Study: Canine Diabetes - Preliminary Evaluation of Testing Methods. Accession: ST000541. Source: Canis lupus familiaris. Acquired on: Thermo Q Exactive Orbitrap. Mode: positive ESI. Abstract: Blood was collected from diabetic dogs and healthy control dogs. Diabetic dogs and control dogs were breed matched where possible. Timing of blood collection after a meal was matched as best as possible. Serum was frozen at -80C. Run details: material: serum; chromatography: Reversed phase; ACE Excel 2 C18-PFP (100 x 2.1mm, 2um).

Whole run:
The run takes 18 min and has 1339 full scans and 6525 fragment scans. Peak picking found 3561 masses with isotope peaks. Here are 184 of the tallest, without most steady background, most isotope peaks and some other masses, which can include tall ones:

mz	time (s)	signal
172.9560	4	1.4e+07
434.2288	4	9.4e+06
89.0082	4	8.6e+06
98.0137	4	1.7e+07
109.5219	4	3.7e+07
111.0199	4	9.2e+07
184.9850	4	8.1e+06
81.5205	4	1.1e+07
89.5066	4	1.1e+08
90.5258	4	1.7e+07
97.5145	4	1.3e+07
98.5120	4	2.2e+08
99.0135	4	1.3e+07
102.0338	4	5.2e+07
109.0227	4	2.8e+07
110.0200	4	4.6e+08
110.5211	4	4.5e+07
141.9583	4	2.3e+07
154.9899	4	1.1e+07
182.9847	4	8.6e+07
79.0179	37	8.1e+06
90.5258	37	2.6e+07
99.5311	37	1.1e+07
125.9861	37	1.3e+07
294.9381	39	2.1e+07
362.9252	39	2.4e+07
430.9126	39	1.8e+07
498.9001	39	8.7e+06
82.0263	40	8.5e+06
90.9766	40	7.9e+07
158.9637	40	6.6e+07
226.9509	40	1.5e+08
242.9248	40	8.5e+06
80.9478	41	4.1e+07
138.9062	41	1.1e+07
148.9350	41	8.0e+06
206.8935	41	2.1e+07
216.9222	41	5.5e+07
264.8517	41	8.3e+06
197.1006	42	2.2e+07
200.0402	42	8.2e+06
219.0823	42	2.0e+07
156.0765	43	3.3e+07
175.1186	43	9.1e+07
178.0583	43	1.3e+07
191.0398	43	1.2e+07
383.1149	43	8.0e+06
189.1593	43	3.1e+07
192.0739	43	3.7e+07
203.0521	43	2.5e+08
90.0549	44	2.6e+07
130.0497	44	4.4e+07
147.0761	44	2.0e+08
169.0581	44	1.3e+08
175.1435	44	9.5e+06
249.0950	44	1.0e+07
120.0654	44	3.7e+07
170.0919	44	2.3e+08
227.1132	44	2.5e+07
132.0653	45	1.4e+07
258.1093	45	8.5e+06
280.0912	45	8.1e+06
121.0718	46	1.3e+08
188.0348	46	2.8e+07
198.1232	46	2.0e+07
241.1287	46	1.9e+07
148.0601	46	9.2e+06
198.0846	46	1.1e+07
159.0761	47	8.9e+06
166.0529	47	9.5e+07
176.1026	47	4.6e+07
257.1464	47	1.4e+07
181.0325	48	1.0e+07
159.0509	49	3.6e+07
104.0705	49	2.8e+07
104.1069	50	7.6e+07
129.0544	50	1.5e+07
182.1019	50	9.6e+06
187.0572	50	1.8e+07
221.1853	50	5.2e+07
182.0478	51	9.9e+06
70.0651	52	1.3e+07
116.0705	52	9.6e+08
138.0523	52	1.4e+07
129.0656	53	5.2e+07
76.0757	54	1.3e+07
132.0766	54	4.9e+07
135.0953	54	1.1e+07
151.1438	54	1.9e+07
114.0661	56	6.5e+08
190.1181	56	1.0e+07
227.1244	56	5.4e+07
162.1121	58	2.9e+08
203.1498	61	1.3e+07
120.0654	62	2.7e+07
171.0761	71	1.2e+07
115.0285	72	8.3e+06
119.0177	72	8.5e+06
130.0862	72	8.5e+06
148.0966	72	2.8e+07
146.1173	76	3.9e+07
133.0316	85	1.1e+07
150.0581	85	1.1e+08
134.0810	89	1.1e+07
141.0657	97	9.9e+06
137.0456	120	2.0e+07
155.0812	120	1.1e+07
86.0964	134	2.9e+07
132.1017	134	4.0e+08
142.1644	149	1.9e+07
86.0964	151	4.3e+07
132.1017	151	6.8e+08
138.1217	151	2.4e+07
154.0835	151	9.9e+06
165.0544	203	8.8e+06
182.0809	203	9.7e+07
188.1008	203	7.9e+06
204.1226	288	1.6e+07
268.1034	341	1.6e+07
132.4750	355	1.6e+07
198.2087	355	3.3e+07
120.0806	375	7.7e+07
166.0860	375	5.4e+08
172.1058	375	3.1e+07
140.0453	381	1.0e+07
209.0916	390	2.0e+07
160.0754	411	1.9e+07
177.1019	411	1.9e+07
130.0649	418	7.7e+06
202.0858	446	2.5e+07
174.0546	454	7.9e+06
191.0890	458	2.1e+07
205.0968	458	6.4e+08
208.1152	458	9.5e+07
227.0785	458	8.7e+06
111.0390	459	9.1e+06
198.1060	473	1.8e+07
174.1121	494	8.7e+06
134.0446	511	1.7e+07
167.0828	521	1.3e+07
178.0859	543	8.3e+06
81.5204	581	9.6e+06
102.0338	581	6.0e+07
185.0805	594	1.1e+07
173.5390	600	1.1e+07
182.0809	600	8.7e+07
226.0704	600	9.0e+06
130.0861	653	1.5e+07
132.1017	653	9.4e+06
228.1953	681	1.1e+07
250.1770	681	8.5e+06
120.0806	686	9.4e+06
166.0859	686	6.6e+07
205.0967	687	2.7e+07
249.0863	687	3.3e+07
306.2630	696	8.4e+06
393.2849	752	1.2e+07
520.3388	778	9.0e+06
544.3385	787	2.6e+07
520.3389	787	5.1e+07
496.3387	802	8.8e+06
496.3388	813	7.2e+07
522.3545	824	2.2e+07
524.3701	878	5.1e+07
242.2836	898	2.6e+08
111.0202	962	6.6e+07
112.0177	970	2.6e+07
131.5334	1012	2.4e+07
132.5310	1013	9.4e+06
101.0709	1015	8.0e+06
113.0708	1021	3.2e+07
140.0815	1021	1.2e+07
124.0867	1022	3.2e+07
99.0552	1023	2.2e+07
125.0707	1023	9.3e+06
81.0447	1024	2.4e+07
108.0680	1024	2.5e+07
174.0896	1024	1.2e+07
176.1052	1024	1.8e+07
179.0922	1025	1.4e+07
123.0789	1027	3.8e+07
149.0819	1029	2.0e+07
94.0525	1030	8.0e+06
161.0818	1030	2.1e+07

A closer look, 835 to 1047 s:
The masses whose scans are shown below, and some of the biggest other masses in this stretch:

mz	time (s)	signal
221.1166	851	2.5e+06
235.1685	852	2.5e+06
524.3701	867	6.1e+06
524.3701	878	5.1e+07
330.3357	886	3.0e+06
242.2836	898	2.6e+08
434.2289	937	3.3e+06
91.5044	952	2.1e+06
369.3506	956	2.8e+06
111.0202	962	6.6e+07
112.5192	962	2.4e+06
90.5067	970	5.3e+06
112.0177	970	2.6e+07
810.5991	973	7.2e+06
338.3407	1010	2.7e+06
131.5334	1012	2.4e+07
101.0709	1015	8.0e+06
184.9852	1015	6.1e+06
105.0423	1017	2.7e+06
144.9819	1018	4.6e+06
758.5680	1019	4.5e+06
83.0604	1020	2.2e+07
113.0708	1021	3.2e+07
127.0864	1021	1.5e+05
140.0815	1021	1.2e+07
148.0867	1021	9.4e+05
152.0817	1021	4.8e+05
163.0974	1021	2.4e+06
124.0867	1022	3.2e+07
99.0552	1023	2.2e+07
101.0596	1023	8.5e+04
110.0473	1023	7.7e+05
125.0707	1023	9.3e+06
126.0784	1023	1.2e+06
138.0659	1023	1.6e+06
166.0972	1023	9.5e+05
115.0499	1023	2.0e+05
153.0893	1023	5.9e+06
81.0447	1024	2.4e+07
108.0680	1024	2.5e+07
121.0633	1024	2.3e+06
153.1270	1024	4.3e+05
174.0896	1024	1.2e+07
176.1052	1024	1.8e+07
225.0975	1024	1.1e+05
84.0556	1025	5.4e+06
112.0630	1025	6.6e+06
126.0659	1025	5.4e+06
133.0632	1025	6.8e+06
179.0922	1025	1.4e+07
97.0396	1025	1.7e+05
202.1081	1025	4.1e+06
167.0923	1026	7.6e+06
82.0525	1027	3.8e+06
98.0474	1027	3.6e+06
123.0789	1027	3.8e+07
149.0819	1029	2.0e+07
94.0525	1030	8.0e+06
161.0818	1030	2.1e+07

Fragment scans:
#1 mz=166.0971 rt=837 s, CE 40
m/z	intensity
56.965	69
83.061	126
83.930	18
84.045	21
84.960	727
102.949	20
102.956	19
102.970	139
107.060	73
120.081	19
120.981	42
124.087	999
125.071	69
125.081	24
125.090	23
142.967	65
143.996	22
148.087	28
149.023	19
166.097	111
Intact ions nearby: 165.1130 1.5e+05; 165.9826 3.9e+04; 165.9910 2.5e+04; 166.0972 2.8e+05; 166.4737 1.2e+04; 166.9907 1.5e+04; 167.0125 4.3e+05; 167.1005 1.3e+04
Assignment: Ion formula probably C8H12N3O+.
Structure candidates for C8H11N3O [M+H]+, most likely first: N-(4,6-dimethylpyrimidin-2-yl)acetamide, CC(=O)Nc1nc(C)cc(C)n1 (4%); 1-(4,6-dimethyl-1,3,5-triazin-2-yl)propan-2-one, CC(=O)Cc1nc(C)nc(C)n1 (3%); N-(2,6-dimethylpyrimidin-4-yl)acetamide, CC(=O)Nc1cc(C)nc(C)n1 (in silico) (3%); something else (90%)
Peak formulas, by exact mass: 83.061: C4H7N2+ loss of C4H5NO; 107.060: C6H7N2+ loss of C2H5NO; 124.087: C6H10N3+ loss of C2H2O; 125.071: C6H9N2O+ loss of C2H3N; 166.097: C8H12N3O+ precursor

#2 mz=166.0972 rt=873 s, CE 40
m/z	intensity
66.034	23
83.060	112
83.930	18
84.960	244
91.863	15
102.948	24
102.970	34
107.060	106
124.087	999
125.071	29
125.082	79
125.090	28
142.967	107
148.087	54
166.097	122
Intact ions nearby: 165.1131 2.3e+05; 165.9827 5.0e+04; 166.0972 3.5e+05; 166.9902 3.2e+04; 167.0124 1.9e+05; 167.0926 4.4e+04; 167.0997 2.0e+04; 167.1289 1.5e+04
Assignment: Ion formula probably C8H12N3O+.
Structure candidates for C8H11N3O [M+H]+, most likely first: N-(4,6-dimethylpyrimidin-2-yl)acetamide, CC(=O)Nc1nc(C)cc(C)n1 (4%); 1-(4,6-dimethyl-1,3,5-triazin-2-yl)propan-2-one, CC(=O)Cc1nc(C)nc(C)n1 (3%); N-(2,6-dimethylpyrimidin-4-yl)acetamide, CC(=O)Nc1cc(C)nc(C)n1 (in silico) (3%); something else (90%)
Peak formulas, by exact mass: 83.060: C4H7N2+ loss of C4H5NO; 107.060: C6H7N2+ loss of C2H5NO; 124.087: C6H10N3+ loss of C2H2O; 148.087: C8H10N3+ loss of H2O; 166.097: C8H12N3O+ precursor

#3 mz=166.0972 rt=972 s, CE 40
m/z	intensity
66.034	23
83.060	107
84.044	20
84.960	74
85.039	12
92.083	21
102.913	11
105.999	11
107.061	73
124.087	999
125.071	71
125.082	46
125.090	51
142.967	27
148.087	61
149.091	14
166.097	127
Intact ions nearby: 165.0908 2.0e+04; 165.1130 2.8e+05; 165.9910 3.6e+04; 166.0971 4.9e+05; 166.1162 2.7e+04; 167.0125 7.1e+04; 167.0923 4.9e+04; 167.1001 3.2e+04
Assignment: Likely formula C8H11N3O ([M+H]+, ion C8H12N3O+).
Peak formulas, by exact mass: 83.060: C4H7N2+ loss of C4H5NO; 107.061: C6H7N2+ loss of C2H5NO; 124.087: C6H10N3+ loss of C2H2O; 125.071: C6H9N2O+ loss of C2H3N; 148.087: C8H10N3+ loss of H2O; 166.097: C8H12N3O+ precursor

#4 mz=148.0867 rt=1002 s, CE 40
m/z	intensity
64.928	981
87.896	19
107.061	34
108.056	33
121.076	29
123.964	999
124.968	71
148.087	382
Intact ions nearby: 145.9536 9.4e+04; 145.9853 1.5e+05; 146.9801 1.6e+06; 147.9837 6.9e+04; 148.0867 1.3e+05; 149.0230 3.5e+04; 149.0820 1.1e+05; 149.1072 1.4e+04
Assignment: The ion is C8H10N3+. Another ion of the same compound would help confirm this. Some main peaks are unassigned, so the spectrum may be mixed.

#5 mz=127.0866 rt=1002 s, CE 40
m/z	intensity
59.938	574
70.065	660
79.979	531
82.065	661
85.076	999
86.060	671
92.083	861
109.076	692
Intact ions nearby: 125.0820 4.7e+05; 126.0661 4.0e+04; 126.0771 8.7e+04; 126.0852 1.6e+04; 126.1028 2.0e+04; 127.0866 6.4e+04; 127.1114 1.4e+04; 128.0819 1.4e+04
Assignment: Ion formula probably C6H11N2O+.
Peak formulas, by exact mass: 70.065: C4H8N+ loss of C2H3NO; 82.065: C5H8N+ loss of CH3NO; 85.076: C4H9N2+ loss of C2H2O; 86.060: C4H8NO+ loss of C2H3N; 109.076: C6H9N2+ loss of H2O

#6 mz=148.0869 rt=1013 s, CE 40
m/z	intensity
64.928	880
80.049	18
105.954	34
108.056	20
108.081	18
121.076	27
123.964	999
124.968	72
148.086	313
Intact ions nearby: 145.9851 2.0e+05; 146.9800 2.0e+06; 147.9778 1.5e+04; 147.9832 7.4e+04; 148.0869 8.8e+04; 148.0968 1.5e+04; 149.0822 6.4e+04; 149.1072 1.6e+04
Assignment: The ion is C8H10N3+. A better scan would help confirm this. Some main peaks are unassigned, so the spectrum may be mixed. The spectrum may be mixed.

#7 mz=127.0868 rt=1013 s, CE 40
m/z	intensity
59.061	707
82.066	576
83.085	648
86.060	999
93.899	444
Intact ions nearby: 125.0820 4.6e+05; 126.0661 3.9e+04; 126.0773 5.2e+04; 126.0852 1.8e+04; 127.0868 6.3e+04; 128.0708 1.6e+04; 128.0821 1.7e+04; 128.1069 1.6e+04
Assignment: The ion is C6H11N2O+. A better scan would help confirm this.
Peak formulas, by exact mass: 59.061: C2H7N2+ loss of C4H4O; 82.066: C5H8N+ loss of CH3NO; 86.060: C4H8NO+ loss of C2H3N

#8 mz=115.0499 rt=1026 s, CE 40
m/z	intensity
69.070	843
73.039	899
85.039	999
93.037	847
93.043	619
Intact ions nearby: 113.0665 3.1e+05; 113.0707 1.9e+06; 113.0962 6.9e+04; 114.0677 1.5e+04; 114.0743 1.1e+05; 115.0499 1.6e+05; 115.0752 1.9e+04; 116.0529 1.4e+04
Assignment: The ion is C4H7N2O2+. Some main peaks are unassigned, so the spectrum may be mixed.

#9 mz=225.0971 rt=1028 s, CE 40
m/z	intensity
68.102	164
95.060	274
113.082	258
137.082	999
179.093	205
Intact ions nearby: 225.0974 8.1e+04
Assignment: Ion formula probably C9H13N4O3+. Another ion of the same compound would help confirm this.
Peak formulas, by exact mass: 95.060: C5H7N2+; 113.082: C4H9N4+; 137.082: C6H9N4+ loss of C3H4O3; 179.093: C8H11N4O+ loss of CH2O2

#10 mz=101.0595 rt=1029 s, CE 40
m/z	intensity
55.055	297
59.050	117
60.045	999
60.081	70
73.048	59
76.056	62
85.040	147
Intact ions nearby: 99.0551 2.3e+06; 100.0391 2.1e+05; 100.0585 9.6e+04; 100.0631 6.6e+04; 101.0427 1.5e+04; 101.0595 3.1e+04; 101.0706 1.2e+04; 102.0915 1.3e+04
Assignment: Likely formula C5H8O2 ([M+H]+, ion C5H9O2+). Some main peaks are unassigned, so the spectrum may be mixed. The spectrum may be mixed.

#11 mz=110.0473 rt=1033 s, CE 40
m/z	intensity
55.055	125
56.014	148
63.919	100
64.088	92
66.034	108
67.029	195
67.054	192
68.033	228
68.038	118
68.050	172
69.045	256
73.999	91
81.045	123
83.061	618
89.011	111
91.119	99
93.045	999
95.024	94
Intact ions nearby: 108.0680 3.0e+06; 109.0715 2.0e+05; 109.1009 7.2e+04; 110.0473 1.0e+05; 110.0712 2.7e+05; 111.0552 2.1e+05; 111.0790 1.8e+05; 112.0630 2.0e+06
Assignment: Unknown. The spectrum may be mixed.

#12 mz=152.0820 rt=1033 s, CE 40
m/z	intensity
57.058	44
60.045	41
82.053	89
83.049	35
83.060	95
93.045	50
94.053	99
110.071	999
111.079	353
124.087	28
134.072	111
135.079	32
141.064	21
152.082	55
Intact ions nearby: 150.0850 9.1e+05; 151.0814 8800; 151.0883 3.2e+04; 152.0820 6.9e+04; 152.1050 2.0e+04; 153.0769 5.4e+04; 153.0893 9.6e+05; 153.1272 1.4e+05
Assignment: Ion formula probably C7H10N3O+.
Peak formulas, by exact mass: 60.045: C2H6NO+ loss of C5H4N2; 83.060: C4H7N2+ loss of C3H3NO; 93.045: C5H5N2+ loss of C2H5NO; 110.071: C5H8N3+ loss of C2H2O; 134.072: C7H8N3+ loss of H2O; 152.082: C7H10N3O+ precursor

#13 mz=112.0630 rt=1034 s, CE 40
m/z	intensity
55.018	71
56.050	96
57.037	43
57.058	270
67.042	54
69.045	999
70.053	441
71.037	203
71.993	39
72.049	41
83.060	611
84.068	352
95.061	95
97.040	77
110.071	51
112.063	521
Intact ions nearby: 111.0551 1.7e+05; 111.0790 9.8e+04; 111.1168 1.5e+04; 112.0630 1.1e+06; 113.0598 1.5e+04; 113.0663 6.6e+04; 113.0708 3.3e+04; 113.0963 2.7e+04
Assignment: Mass differences fit CO to 84.068, C2H2O to 70.053.

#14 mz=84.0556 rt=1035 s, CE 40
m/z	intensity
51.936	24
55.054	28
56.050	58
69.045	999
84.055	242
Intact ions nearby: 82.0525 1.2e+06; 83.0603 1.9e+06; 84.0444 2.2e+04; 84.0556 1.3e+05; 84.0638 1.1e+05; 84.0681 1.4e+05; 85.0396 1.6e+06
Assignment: Likely formula C3H5N3 ([M+H]+, ion C3H6N3+). The spectrum may be mixed.

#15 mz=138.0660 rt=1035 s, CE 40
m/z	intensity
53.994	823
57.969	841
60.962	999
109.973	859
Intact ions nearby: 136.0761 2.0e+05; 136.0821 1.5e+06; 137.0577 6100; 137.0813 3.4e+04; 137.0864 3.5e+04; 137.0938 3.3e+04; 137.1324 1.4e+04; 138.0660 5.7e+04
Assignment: The ion is C6H8N3O+. A better scan would help confirm this. Some main peaks are unassigned, so the spectrum may be mixed.

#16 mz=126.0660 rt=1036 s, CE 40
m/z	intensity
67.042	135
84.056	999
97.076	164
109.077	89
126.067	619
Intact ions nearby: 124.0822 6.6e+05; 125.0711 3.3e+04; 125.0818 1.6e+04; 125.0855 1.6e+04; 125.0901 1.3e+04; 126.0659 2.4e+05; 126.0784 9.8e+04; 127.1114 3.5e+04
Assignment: Likely formula C5H7N3O ([M+H]+, ion C5H8N3O+).
Peak formulas, by exact mass: 84.056: C3H6N3+ loss of C2H2O; 126.067: C5H8N3O+ precursor

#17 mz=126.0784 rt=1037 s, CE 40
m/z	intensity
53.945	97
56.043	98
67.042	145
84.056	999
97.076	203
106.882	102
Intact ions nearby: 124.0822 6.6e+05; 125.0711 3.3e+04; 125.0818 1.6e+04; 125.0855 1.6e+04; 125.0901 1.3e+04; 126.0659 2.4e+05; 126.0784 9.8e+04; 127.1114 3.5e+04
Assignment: No annotation. The spectrum may be mixed.

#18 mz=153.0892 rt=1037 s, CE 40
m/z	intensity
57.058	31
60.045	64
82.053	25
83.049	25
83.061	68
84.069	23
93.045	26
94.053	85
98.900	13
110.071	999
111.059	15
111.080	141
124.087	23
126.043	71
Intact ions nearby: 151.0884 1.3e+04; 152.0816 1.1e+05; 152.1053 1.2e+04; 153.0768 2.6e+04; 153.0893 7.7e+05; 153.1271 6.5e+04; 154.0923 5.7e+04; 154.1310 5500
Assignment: Mass differences fit C2H2O to 111.080.

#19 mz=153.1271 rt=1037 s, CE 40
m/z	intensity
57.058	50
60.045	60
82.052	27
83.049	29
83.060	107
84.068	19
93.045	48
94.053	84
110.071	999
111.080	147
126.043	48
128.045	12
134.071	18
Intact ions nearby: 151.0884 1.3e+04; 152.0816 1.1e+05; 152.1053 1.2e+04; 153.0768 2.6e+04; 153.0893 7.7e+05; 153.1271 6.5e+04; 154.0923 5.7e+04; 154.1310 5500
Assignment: The ion is C10H17O+. A better scan would help confirm this. The spectrum may be mixed.

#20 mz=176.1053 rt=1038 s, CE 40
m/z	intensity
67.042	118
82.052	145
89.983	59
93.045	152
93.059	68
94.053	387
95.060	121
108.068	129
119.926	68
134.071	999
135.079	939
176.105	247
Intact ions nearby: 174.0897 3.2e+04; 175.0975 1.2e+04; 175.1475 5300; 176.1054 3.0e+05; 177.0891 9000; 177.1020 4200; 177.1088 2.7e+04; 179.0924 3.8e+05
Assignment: No confident match or formula.

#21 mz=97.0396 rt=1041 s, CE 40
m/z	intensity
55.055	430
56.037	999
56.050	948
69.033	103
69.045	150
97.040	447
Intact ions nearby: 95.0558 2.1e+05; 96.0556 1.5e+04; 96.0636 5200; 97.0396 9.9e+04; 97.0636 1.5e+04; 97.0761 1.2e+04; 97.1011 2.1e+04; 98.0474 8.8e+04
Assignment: Ion formula probably C4H5N2O+.

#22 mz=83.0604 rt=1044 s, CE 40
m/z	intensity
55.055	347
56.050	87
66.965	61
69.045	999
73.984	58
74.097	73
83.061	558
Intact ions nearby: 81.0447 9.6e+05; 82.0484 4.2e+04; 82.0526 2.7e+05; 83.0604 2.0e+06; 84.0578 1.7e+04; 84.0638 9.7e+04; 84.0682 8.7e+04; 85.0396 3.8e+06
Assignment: Likely formula C4H6N2 ([M+H]+, ion C4H7N2+).
Peak formulas, by exact mass: 56.050: C3H6N+ loss of HCN; 69.045: C3H5N2+ loss of CH2; 83.061: C4H7N2+ precursor

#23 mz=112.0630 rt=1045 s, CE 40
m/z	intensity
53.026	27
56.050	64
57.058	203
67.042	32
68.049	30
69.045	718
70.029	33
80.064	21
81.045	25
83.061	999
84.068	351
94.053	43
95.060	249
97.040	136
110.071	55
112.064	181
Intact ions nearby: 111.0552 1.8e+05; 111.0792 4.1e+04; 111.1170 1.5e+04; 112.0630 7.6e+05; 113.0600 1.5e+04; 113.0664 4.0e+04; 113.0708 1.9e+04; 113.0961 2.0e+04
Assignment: Mass differences fit CO to 84.068.

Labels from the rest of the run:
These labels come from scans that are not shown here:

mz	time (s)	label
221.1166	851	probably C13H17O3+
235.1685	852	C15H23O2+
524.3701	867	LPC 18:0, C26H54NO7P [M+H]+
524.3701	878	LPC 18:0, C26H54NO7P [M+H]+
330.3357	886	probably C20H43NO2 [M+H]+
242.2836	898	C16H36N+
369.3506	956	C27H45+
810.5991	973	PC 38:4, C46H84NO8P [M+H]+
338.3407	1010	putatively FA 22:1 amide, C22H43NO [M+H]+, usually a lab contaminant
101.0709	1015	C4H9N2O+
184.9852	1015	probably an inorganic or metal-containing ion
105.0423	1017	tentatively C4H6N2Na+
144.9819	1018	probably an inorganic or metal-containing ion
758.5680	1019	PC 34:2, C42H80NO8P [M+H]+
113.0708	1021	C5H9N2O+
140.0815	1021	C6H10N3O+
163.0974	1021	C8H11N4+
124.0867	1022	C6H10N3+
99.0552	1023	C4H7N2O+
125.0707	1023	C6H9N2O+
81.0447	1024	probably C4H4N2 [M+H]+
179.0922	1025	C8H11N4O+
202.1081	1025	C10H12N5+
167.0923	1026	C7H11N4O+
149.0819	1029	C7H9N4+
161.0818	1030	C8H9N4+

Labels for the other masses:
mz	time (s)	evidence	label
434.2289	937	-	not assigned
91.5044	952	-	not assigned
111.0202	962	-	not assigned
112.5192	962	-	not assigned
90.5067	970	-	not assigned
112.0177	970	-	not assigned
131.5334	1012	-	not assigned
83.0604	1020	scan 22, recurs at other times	probably C4H6N2 [M+H]+ (perhaps background, or a peak's tail)
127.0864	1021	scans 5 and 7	tentatively C6H11N2O+
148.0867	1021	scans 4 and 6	probably C8H10N3+ (the spectrum may be mixed)
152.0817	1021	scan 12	tentatively C7H10N3O+
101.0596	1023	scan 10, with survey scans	probably an isotope peak of 99.0552, and not the ion that its scan alone suggests
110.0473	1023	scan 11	not assigned
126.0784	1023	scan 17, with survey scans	probably an isotope peak of 123.0789
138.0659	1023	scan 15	probably C6H8N3O+ (the spectrum may be mixed)
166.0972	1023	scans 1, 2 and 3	probably C8H11N3O [M+H]+
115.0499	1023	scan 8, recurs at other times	probably C4H7N2O2+ (the spectrum may be mixed) (perhaps background, or a peak's tail)
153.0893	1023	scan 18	not assigned
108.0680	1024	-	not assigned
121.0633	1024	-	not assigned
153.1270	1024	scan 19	probably C10H17O+ (the spectrum may be mixed)
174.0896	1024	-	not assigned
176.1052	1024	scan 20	not assigned
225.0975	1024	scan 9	tentatively C9H13N4O3+
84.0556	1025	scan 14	probably C3H5N3 [M+H]+ (the spectrum may be mixed)
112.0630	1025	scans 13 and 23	not assigned
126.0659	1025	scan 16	probably C5H7N3O [M+H]+
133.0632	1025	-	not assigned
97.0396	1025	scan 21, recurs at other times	tentatively C4H5N2O+ (perhaps background, or a peak's tail)
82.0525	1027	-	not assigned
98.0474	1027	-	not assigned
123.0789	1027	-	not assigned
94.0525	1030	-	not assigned